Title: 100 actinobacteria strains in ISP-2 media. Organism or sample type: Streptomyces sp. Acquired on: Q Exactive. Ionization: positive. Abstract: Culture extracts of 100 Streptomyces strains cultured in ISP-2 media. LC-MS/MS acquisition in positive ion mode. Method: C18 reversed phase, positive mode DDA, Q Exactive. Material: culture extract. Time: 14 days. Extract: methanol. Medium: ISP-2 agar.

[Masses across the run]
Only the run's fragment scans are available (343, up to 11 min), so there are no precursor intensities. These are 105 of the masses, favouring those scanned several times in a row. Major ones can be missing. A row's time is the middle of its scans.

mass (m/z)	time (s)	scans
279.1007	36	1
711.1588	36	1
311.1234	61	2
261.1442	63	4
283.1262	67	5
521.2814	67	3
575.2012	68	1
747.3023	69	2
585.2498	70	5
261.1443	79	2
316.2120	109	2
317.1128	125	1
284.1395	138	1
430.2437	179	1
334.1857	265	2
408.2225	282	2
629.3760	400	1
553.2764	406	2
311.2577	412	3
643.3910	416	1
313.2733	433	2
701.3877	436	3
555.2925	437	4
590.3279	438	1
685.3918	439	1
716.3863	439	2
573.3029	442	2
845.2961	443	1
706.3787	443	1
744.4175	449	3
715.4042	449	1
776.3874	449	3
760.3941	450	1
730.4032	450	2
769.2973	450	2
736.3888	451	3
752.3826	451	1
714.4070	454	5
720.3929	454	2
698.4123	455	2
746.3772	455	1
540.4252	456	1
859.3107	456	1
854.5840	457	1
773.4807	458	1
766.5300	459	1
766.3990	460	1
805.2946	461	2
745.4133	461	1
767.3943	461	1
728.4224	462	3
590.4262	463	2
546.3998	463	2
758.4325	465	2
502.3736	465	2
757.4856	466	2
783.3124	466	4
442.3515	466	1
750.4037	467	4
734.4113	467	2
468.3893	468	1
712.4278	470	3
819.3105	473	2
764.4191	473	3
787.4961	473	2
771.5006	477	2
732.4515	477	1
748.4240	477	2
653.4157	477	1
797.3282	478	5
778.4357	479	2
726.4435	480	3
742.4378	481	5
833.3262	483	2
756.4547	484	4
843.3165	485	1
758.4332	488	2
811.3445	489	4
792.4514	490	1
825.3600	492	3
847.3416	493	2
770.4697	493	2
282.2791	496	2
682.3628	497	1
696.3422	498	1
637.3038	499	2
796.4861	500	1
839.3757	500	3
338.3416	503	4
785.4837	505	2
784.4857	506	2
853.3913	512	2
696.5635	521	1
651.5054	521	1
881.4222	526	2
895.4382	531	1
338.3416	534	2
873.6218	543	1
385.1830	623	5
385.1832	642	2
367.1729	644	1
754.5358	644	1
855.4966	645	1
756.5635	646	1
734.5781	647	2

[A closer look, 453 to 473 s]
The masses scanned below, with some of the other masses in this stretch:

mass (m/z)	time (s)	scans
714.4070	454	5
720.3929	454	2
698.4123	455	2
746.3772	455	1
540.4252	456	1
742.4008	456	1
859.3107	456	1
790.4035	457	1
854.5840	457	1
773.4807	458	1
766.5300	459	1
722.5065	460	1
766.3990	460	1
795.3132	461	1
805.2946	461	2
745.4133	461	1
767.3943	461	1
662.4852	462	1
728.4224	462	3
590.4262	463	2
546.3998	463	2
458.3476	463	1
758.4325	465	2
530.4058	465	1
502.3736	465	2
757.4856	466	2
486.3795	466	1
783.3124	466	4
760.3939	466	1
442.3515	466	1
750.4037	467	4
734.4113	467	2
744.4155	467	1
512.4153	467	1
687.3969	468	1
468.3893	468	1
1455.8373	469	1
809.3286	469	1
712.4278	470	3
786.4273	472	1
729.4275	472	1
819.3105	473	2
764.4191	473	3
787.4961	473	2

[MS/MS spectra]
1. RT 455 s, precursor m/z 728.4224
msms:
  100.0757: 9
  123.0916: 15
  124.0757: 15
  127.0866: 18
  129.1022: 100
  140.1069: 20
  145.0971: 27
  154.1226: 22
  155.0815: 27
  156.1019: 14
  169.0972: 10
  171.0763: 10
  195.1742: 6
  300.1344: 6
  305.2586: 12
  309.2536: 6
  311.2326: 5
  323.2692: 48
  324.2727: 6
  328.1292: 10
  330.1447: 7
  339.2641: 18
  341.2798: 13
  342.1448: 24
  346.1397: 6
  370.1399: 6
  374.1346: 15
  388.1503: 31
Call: Tentative composition C38H58N5O9+. Confidence 0.59.
Peaks:
  m/z 100.0757 C5H10NO+
  m/z 123.0916 C7H11N2+
  m/z 124.0757 C7H10NO+
  m/z 127.0866 C6H11N2O+
  m/z 129.1022 C6H13N2O+
  m/z 140.1069 C8H14NO+
  m/z 145.0971 C6H13N2O2+
  m/z 154.1226 C9H16NO+
  m/z 155.0815 C7H11N2O2+
  m/z 156.1019 C8H14NO2+
  m/z 169.0972 C8H13N2O2+
  m/z 171.0763 C7H11N2O3+
  m/z 195.1742 C13H23O+
  m/z 300.1344 C16H18N3O3+
  m/z 305.2586 C19H33N2O+
  m/z 309.2536 C18H33N2O2+
  m/z 311.2326 C17H31N2O3+
  m/z 323.2692 C19H35N2O2+
  m/z 328.1292 C17H18N3O4+
  m/z 330.1447 C17H20N3O4+
  m/z 339.2641 C19H35N2O3+
  m/z 341.2798 C19H37N2O3+
  m/z 342.1448 C18H20N3O4+
  m/z 346.1397 C17H20N3O5+
  m/z 370.1399 C19H20N3O5+
  m/z 374.1346 C18H20N3O6+
  m/z 388.1503 C19H22N3O6+

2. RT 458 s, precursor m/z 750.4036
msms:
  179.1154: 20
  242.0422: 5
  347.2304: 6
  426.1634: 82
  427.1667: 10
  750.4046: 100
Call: Tentative composition C38H57N5NaO9+. A better scan would help confirm this. Confidence 0.78.
Peaks:
  m/z 179.1154 C8H16N2NaO+
  m/z 242.0422 C11H9NNaO4+
  m/z 750.4046 precursor

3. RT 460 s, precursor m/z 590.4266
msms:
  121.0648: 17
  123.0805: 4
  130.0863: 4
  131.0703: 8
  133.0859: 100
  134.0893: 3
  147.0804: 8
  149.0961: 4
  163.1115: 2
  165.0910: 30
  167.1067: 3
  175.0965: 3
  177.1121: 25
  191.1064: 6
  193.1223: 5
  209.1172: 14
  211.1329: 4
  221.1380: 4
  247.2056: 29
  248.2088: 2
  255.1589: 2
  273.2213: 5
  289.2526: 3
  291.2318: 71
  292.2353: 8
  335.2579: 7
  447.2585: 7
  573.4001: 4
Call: [M+NH4]+ of C31H56O9; a weak lead is CCCCCCCCCc1ccc(OCCOCCOCCOCCOCCOCCOCCOCCO)cc1 or something close to it. Confidence 0.52.
Candidates for C31H56O9 [M+NH4]+, with the chance of each:
  32% CCCCCCCCCc1ccc(OCCOCCOCCOCCOCCOCCOCCOCCO)cc1
  6% CCCCCCC(C)(C)c1ccc(OCCOCCOCCOCCOCCOCCOCCOCCO)cc1
  4% CCC(C)CCC(CC)c1ccc(OCCOCCOCCOCCOCCOCCOCCOCCO)cc1
  4% CCCCC(CCCC)c1ccc(OCCOCCOCCOCCOCCOCCOCCOCCO)cc1
  3% CCCCCC(C)(CC)c1ccc(OCCOCCOCCOCCOCCOCCOCCOCCO)cc1
  51% not listed
Peaks:
  m/z 121.0648 C8H9O+
  m/z 131.0703 C6H11O3+
  m/z 147.0804 C10H11O+
  m/z 149.0961 C10H13O+
  m/z 165.0910 C10H13O2+
  m/z 191.1064 C12H15O2+
  m/z 193.1223 C12H17O2+
  m/z 209.1172 C12H17O3+
  m/z 211.1329 C12H19O3+
  m/z 247.2056 C17H27O+
  m/z 273.2213 C19H29O+
  m/z 291.2318 C19H31O2+
  m/z 447.2585 C22H39O9+
  m/z 573.4001 C31H57O9+

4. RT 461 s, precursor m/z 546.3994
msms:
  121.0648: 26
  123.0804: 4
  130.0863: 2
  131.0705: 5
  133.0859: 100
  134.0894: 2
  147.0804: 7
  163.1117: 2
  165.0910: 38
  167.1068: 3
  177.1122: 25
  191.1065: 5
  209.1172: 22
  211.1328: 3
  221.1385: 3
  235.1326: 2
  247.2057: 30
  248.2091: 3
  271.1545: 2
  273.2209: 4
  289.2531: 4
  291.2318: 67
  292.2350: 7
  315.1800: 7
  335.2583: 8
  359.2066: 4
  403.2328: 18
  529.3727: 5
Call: [M+NH4]+ of C29H52O8; a weak lead is CCCCCCCCCc1ccc(OCCOCCOCCOCCOCCOCCOCCO)cc1 or something close to it. Confidence 0.51.
Candidates for C29H52O8 [M+NH4]+, with the chance of each:
  21% CCCCCCCCCc1ccc(OCCOCCOCCOCCOCCOCCOCCO)cc1
  17% CCCCCCC(C)(C)c1ccc(OCCOCCOCCOCCOCCOCCOCCO)cc1
  62% not listed
Peaks:
  m/z 121.0648 C8H9O+
  m/z 123.0804 C8H11O+
  m/z 131.0705 C6H11O3+
  m/z 147.0804 C10H11O+
  m/z 165.0910 C10H13O2+
  m/z 191.1065 C12H15O2+
  m/z 209.1172 C12H17O3+
  m/z 247.2057 C17H27O+
  m/z 289.2531 C20H33O+
  m/z 291.2318 C19H31O2+
  m/z 315.1800 C16H27O6+
  m/z 359.2066 C18H31O7+
  m/z 403.2328 C20H35O8+
  m/z 529.3727 C29H53O8+

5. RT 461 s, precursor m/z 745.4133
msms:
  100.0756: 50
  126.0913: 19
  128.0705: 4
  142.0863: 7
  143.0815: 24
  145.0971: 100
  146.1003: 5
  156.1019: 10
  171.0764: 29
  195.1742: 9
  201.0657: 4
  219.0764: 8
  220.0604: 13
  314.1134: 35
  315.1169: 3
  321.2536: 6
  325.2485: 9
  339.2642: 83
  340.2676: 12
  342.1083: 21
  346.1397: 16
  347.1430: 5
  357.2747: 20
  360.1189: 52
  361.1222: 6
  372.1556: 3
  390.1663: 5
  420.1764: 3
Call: Low-mass fragments fit 171.0764 C7H11N2O3+, 145.0971 C6H13N2O2+, 143.0815 C6H11N2O2+. Formula: undetermined. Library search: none.

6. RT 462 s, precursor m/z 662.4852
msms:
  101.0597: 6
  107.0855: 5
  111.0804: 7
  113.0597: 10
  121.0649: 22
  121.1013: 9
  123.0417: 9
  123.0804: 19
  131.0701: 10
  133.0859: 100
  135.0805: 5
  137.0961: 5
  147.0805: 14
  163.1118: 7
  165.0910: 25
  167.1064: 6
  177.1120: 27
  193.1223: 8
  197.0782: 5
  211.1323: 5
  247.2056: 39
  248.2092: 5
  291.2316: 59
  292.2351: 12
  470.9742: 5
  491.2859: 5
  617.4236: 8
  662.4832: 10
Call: Candidate ion formulas, none certain: C35H68NO10+, score 0.50. If right, neutral C35H64O10, [M+NH4]+. Under C35H68NO10+: fragments: 617.4236 C33H61O10+, 491.2859 C24H43O10+, 291.2316 C19H31O2+, 247.2056 C17H27O+, 211.1323 C12H19O3+, 193.1223 C12H17O2+, 167.1064 C10H15O2+, 165.0910 C10H13O2+, 163.1118 C11H15O+, 147.0805 C10H11O+, 137.0961 C9H13O+, 135.0805 C9H11O+, 131.0701 C6H11O3+, 123.0804 C8H11O+, 121.1013 C9H13+, 121.0649 C8H9O+, 113.0597 C6H9O2+, 111.0804 C7H11O+, 107.0855 C8H11+, 101.0597 C5H9O2+. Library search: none.

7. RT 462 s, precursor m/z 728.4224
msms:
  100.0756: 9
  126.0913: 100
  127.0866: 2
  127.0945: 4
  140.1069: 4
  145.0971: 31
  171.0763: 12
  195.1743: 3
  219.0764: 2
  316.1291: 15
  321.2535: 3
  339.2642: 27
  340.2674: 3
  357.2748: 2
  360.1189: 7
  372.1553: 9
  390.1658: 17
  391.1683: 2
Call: Tentative composition C38H58N5O9+. Confidence 0.51.
Peaks:
  m/z 100.0756 C5H10NO+
  m/z 126.0913 C7H12NO+
  m/z 140.1069 C8H14NO+
  m/z 145.0971 C6H13N2O2+
  m/z 171.0763 C7H11N2O3+
  m/z 316.1291 C16H18N3O4+
  m/z 339.2642 C19H35N2O3+
  m/z 360.1189 C17H18N3O6+
  m/z 372.1553 C19H22N3O5+
  m/z 390.1658 C19H24N3O6+

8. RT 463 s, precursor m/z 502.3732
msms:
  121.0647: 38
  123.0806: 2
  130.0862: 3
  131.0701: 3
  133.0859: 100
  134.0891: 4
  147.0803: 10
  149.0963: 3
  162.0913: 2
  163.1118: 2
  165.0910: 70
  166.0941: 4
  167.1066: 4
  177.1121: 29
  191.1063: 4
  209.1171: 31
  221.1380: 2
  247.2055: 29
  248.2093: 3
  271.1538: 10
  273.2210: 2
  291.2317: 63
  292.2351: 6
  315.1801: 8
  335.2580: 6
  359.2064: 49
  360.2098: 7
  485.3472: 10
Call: [M+NH4]+ of C27H48O7; a weak lead is CCCCCCCCCc1ccc(OCCOCCOCCOCCOCCOCCO)cc1 or something close to it. Confidence 0.51. Likely class: Benzene and substituted derivatives.
Candidates for C27H48O7 [M+NH4]+, with the chance of each:
  37% CCCCCCCCCc1ccc(OCCOCCOCCOCCOCCOCCO)cc1
  29% CCCCCCC(C)(C)c1ccc(OCCOCCOCCOCCOCCOCCO)cc1
  4% CCC(C)CCC(CC)c1ccc(OCCOCCOCCOCCOCCOCCO)cc1
  30% not listed
Peaks:
  m/z 121.0647 C8H9O+
  m/z 147.0803 C10H11O+
  m/z 165.0910 C10H13O2+
  m/z 191.1063 C12H15O2+
  m/z 209.1171 C12H17O3+
  m/z 247.2055 C17H27O+
  m/z 271.1538 C14H23O5+
  m/z 315.1801 C16H27O6+
  m/z 359.2064 C18H31O7+
  m/z 485.3472 C27H49O7+

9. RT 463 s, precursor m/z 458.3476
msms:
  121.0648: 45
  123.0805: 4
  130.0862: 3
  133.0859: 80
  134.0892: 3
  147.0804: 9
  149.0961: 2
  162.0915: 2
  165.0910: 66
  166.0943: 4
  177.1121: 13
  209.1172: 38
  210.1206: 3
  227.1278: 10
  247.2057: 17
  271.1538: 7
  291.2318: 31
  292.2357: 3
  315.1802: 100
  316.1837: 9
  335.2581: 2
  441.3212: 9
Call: Likely formula C25H44O6 ([M+NH4]+, ion C25H48NO6+). Confidence 0.99.
Candidates for C25H44O6 [M+NH4]+, with the chance of each:
  43% CCCCCCC(C)(C)c1ccc(OCCOCCOCCOCCOCCO)cc1
  11% CCCCCCCCCc1ccc(OCCOCCOCCOCCOCCO)cc1
  4% CCCCCC(C)(CC)c1ccc(OCCOCCOCCOCCOCCO)cc1
  4% CCC(C)CCC(CC)c1ccc(OCCOCCOCCOCCOCCO)cc1
  38% not listed
Peaks:
  m/z 121.0648 C8H9O+
  m/z 147.0804 C10H11O+
  m/z 165.0910 C10H13O2+
  m/z 209.1172 C12H17O3+
  m/z 227.1278 C12H19O4+
  m/z 247.2057 C17H27O+
  m/z 271.1538 C14H23O5+
  m/z 315.1802 C16H27O6+
  m/z 441.3212 C25H45O6+

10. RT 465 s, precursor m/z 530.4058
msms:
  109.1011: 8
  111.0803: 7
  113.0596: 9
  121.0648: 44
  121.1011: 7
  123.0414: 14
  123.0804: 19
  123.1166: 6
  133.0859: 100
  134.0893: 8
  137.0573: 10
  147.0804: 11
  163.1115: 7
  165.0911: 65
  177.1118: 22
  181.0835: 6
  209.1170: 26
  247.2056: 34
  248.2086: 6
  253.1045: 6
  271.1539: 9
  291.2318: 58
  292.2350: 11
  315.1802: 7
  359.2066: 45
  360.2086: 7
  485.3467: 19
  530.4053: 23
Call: Losses from the precursor: C2H7N to 485.3467. Candidate ion formulas, none certain: C29H56NO7+, score 0.57. Under C29H56NO7+: assigned product ions: 485.3467 C27H49O7+, 359.2066 C18H31O7+, 315.1802 C16H27O6+, 291.2318 C19H31O2+, 271.1539 C14H23O5+, 247.2056 C17H27O+, 209.1170 C12H17O3+, 165.0911 C10H13O2+, 163.1115 C11H15O+, 147.0804 C10H11O+, 123.1166 C9H15+, 123.0804 C8H11O+, 121.1011 C9H13+, 121.0648 C8H9O+, 113.0596 C6H9O2+, 111.0803 C7H11O+, 109.1011 C8H13+. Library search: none.

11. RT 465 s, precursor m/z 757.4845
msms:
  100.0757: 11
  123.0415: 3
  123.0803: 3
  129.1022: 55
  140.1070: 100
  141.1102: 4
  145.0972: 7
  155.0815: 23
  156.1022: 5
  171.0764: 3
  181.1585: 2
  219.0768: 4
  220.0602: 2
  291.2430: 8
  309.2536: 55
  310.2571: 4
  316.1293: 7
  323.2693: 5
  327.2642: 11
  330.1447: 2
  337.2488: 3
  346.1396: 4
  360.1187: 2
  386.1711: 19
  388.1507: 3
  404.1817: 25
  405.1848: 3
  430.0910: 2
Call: Low-mass fragments fit 156.1022 C8H14NO2+, 145.0972 C6H13N2O2+. Candidate ion formulas, none certain: C39H69N2O12+, score 0.14. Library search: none.

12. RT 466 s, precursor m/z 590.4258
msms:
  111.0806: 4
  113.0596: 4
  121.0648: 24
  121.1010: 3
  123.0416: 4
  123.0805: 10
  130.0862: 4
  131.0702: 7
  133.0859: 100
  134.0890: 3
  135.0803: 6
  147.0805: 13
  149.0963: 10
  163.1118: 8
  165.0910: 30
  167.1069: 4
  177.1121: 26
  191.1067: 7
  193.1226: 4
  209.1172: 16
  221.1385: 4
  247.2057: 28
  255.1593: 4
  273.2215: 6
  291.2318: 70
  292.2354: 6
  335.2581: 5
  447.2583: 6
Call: [M+NH4]+ of C31H56O9; a weak lead is CCCCCCCCCc1ccc(OCCOCCOCCOCCOCCOCCOCCOCCO)cc1 or something close to it. Confidence 0.52.
Candidates for C31H56O9 [M+NH4]+, with the chance of each:
  32% CCCCCCCCCc1ccc(OCCOCCOCCOCCOCCOCCOCCOCCO)cc1
  6% CCCCCCC(C)(C)c1ccc(OCCOCCOCCOCCOCCOCCOCCOCCO)cc1
  4% CCC(C)CCC(CC)c1ccc(OCCOCCOCCOCCOCCOCCOCCOCCO)cc1
  4% CCCCC(CCCC)c1ccc(OCCOCCOCCOCCOCCOCCOCCOCCO)cc1
  3% CCCCCC(C)(CC)c1ccc(OCCOCCOCCOCCOCCOCCOCCOCCO)cc1
  51% not listed
Peaks:
  m/z 121.0648 C8H9O+
  m/z 123.0805 C8H11O+
  m/z 131.0702 C6H11O3+
  m/z 135.0803 C9H11O+
  m/z 147.0805 C10H11O+
  m/z 149.0963 C10H13O+
  m/z 163.1118 C11H15O+
  m/z 165.0910 C10H13O2+
  m/z 191.1067 C12H15O2+
  m/z 209.1172 C12H17O3+
  m/z 247.2057 C17H27O+
  m/z 273.2215 C19H29O+
  m/z 291.2318 C19H31O2+
  m/z 447.2583 C22H39O9+

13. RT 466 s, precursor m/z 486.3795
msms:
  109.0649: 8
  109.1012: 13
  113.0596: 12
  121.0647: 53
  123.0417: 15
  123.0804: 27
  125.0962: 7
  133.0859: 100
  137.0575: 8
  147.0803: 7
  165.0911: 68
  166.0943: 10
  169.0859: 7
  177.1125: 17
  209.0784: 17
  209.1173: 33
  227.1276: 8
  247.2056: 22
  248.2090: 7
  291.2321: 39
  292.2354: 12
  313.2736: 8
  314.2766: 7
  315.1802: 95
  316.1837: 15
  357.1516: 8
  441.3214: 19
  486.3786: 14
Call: Tentative composition C27H52NO6+. Confidence 0.51.
Peaks:
  m/z 109.0649 C7H9O+
  m/z 109.1012 C8H13+
  m/z 113.0596 C6H9O2+
  m/z 121.0647 C8H9O+
  m/z 123.0804 C8H11O+
  m/z 125.0962 C8H13O+
  m/z 147.0803 C10H11O+
  m/z 165.0911 C10H13O2+
  m/z 169.0859 C9H13O3+
  m/z 209.1173 C12H17O3+
  m/z 227.1276 C12H19O4+
  m/z 247.2056 C17H27O+
  m/z 313.2736 C19H37O3+
  m/z 315.1802 C16H27O6+
  m/z 441.3214 C25H45O6+
  m/z 486.3786 precursor

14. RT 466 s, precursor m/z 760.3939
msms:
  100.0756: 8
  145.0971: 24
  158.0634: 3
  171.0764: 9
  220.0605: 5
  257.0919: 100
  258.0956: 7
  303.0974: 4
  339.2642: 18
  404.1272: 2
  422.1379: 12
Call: Low-mass fragments fit 171.0764 C7H11N2O3+, 145.0971 C6H13N2O2+. Formula: undetermined. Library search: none.

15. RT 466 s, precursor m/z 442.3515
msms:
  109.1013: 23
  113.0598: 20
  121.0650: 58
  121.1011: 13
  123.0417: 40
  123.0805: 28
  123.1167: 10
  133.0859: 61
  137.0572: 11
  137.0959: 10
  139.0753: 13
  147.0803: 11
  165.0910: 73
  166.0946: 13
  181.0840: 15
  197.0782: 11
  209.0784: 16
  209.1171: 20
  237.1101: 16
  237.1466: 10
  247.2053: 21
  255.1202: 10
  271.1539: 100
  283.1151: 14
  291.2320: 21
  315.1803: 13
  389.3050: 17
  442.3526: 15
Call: Likely formula C25H44O5 ([M+NH4]+, ion C25H48NO5+). Confidence 0.76.
Peaks:
  m/z 109.1013 C8H13+
  m/z 113.0598 C6H9O2+
  m/z 121.0650 C8H9O+
  m/z 121.1011 C9H13+
  m/z 123.0805 C8H11O+
  m/z 123.1167 C9H15+
  m/z 137.0959 C9H13O+
  m/z 139.0753 C8H11O2+
  m/z 147.0803 C10H11O+
  m/z 165.0910 C10H13O2+
  m/z 209.1171 C12H17O3+
  m/z 271.1539 C14H23O5+
  m/z 389.3050 C25H41O3+
  m/z 442.3526 precursor

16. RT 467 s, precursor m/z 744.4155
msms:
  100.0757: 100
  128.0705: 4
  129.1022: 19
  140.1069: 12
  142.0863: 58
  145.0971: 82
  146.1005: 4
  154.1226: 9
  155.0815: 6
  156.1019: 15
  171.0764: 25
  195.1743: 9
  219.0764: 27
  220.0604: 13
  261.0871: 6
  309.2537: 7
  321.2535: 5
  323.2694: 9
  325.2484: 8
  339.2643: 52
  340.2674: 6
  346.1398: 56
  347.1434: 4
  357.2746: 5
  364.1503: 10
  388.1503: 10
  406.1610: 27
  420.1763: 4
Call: [M+H]+ of C38H57N5O10; a weak lead is Nocobactin NA 10152B, CCCCCCCCCC(OC(=O)C(CCCCN(O)C(C)=O)NC(=O)c1nc(-c2ccccc2O)oc1C)C(C)C(=O)NC1CCCCN(O)C1=O or something close to it. Confidence 0.52.
Candidates for C38H57N5O10 [M+H]+, with the chance of each:
  36% Nocobactin NA 10152B, CCCCCCCCCC(OC(=O)C(CCCCN(O)C(C)=O)NC(=O)c1nc(-c2ccccc2O)oc1C)C(C)C(=O)NC1CCCCN(O)C1=O
  64% not listed
Peaks:
  m/z 100.0757 C5H10NO+
  m/z 128.0705 C6H10NO2+
  m/z 129.1022 C6H13N2O+
  m/z 140.1069 C8H14NO+
  m/z 142.0863 C7H12NO2+
  m/z 145.0971 C6H13N2O2+
  m/z 154.1226 C9H16NO+
  m/z 155.0815 C7H11N2O2+
  m/z 156.1019 C8H14NO2+
  m/z 171.0764 C7H11N2O3+
  m/z 195.1743 C13H23O+
  m/z 219.0764 C11H11N2O3+
  m/z 220.0604 C11H10NO4+
  m/z 261.0871 C13H13N2O4+
  m/z 309.2537 C18H33N2O2+
  m/z 321.2535 C19H33N2O2+
  m/z 323.2694 C19H35N2O2+
  m/z 325.2484 C18H33N2O3+
  m/z 339.2643 C19H35N2O3+
  m/z 346.1398 C17H20N3O5+
  m/z 357.2746 C19H37N2O4+
  m/z 364.1503 C17H22N3O6+
  m/z 388.1503 C19H22N3O6+
  m/z 420.1763 C20H26N3O7+

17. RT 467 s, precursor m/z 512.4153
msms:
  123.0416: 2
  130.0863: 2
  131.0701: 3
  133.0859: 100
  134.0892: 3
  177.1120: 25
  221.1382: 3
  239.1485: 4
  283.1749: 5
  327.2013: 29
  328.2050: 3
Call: Likely formula C26H54O8 ([M+NH4]+, ion C26H58NO8+). Confidence 0.96. Likely class: Organooxygen compounds.
Candidates for C26H54O8 [M+NH4]+, with the chance of each:
  38% Dodecylheptaglycol, CCCCCCCCCCCCOCCOCCOCCOCCOCCOCCOCCO
  4% CCCCCCCCCCC(C)OCCOCCOCCOCCOCCOCCOCCO (in silico)
  4% CCCCCCCC(CCCC)OCCOCCOCCOCCOCCOCCOCCO
  54% not listed
Peaks:
  m/z 133.0859 C6H13O3+
  m/z 177.1120 C8H17O4+
  m/z 239.1485 C10H23O6+
  m/z 283.1749 C12H27O7+
  m/z 327.2013 C14H31O8+

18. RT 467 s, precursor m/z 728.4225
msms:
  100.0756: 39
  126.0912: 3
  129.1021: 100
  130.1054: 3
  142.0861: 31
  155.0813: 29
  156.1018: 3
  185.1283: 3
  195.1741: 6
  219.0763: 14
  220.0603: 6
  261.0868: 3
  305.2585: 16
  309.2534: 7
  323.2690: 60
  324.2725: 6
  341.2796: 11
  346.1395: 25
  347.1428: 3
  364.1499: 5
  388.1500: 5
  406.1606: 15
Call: Likely formula C38H57N5O9 ([M+H]+, ion C38H58N5O9+). Confidence 0.75.
Peaks:
  m/z 100.0756 C5H10NO+
  m/z 129.1021 C6H13N2O+
  m/z 142.0861 C7H12NO2+
  m/z 155.0813 C7H11N2O2+
  m/z 195.1741 C13H23O+
  m/z 219.0763 C11H11N2O3+
  m/z 220.0603 C11H10NO4+
  m/z 305.2585 C19H33N2O+
  m/z 309.2534 C18H33N2O2+
  m/z 323.2690 C19H35N2O2+
  m/z 341.2796 C19H37N2O3+
  m/z 346.1395 C17H20N3O5+
  m/z 364.1499 C17H22N3O6+
  m/z 388.1500 C19H22N3O6+
  m/z 406.1606 C19H24N3O7+

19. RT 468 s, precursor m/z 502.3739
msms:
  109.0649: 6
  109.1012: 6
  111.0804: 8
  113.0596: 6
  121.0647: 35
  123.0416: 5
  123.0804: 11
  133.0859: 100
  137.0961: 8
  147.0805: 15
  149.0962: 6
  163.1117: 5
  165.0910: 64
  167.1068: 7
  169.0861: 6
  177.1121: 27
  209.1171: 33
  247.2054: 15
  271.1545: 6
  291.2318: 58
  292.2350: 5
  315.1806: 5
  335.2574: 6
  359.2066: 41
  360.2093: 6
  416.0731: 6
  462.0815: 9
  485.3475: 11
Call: [M+NH4]+ of C27H48O7; a weak lead is CCCCCCCCCc1ccc(OCCOCCOCCOCCOCCOCCO)cc1 or something close to it. Confidence 0.51.
Candidates for C27H48O7 [M+NH4]+, with the chance of each:
  37% CCCCCCCCCc1ccc(OCCOCCOCCOCCOCCOCCO)cc1
  29% CCCCCCC(C)(C)c1ccc(OCCOCCOCCOCCOCCOCCO)cc1
  4% CCC(C)CCC(CC)c1ccc(OCCOCCOCCOCCOCCOCCO)cc1
  30% not listed
Peaks:
  m/z 109.0649 C7H9O+
  m/z 109.1012 C8H13+
  m/z 111.0804 C7H11O+
  m/z 113.0596 C6H9O2+
  m/z 121.0647 C8H9O+
  m/z 123.0804 C8H11O+
  m/z 137.0961 C9H13O+
  m/z 147.0805 C10H11O+
  m/z 149.0962 C10H13O+
  m/z 163.1117 C11H15O+
  m/z 165.0910 C10H13O2+
  m/z 167.1068 C10H15O2+
  m/z 169.0861 C9H13O3+
  m/z 209.1171 C12H17O3+
  m/z 247.2054 C17H27O+
  m/z 271.1545 C14H23O5+
  m/z 315.1806 C16H27O6+
  m/z 359.2066 C18H31O7+
  m/z 485.3475 C27H49O7+

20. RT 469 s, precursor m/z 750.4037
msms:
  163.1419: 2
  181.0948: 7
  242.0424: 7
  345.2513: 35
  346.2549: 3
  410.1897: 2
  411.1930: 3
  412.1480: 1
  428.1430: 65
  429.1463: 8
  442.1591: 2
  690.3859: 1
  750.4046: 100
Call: Comes out with scan 18, and the two masses fit one molecule, C38H57N5O9, as [M+H]+ there and [M+Na]+ here. That would make the ion C38H57N5NaO9+.
Peaks:
  m/z 181.0948 C7H14N2NaO2+
  m/z 242.0424 C11H9NNaO4+
  m/z 750.4046 precursor

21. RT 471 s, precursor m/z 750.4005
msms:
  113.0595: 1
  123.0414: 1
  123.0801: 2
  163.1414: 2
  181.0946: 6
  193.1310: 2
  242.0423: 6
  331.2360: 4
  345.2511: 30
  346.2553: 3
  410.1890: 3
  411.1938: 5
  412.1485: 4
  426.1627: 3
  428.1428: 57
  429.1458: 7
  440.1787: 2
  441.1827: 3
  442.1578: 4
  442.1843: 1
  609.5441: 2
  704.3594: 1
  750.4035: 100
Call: Elutes with scan 18, and the two masses fit one molecule, C38H57N5O9, as [M+H]+ there and [M+Na]+ here. So this ion is probably C38H57N5NaO9+.
Peaks:
  m/z 181.0946 C7H14N2NaO2+
  m/z 242.0423 C11H9NNaO4+
  m/z 331.2360 C18H32N2NaO2+
  m/z 750.4035 precursor

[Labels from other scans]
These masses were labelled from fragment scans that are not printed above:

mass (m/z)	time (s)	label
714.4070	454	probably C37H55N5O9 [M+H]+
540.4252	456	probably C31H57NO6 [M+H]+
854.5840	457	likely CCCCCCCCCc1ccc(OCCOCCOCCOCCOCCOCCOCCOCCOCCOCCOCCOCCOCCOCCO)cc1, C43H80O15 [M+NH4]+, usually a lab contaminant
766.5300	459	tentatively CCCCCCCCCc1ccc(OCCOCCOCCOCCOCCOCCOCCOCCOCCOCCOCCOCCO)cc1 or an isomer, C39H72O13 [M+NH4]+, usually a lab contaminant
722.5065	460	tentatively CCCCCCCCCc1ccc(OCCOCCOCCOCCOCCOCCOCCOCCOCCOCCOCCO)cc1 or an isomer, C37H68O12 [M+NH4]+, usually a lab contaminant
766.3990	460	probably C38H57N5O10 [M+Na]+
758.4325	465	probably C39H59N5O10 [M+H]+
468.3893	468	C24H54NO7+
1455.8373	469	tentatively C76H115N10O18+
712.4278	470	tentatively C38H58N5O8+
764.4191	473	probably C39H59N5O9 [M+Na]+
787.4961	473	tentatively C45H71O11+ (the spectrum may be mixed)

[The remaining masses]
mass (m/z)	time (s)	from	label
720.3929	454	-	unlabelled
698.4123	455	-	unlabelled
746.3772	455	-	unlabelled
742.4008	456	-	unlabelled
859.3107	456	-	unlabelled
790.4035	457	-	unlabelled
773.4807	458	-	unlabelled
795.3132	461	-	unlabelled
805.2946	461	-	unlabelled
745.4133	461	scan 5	unlabelled
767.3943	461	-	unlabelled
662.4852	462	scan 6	unlabelled
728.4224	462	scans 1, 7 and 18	probably C38H57N5O9 [M+H]+
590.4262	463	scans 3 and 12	tentatively CCCCCCCCCc1ccc(OCCOCCOCCOCCOCCOCCOCCOCCO)cc1 or an isomer, C31H56O9 [M+NH4]+, usually a lab contaminant
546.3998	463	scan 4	tentatively CCCCCCCCCc1ccc(OCCOCCOCCOCCOCCOCCOCCO)cc1 or an isomer, C29H52O8 [M+NH4]+, usually a lab contaminant
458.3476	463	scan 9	probably C25H44O6 [M+NH4]+, in a PEG-type series, so probably a contaminant
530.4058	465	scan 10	unlabelled
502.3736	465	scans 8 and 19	tentatively CCCCCCCCCc1ccc(OCCOCCOCCOCCOCCOCCO)cc1 or an isomer, C27H48O7 [M+NH4]+, usually a lab contaminant
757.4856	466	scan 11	unlabelled
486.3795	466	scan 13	tentatively C27H52NO6+
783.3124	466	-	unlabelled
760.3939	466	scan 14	unlabelled
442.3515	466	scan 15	probably C25H44O5 [M+NH4]+
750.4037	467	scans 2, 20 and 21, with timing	probably [M+Na]+ of the molecule that gives 728.4224 (C38H57N5O9)
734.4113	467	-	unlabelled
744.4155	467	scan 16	tentatively Nocobactin NA 10152B or an isomer, C38H57N5O10 [M+H]+
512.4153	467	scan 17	probably C26H54O8 [M+NH4]+
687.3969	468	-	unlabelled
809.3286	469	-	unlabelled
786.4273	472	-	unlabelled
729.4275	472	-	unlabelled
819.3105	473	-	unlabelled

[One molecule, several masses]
- At 462 s, 2 masses probably come from one molecule, C38H57N5O9: 728.4224 [M+H]+ and 750.4037 [M+Na]+.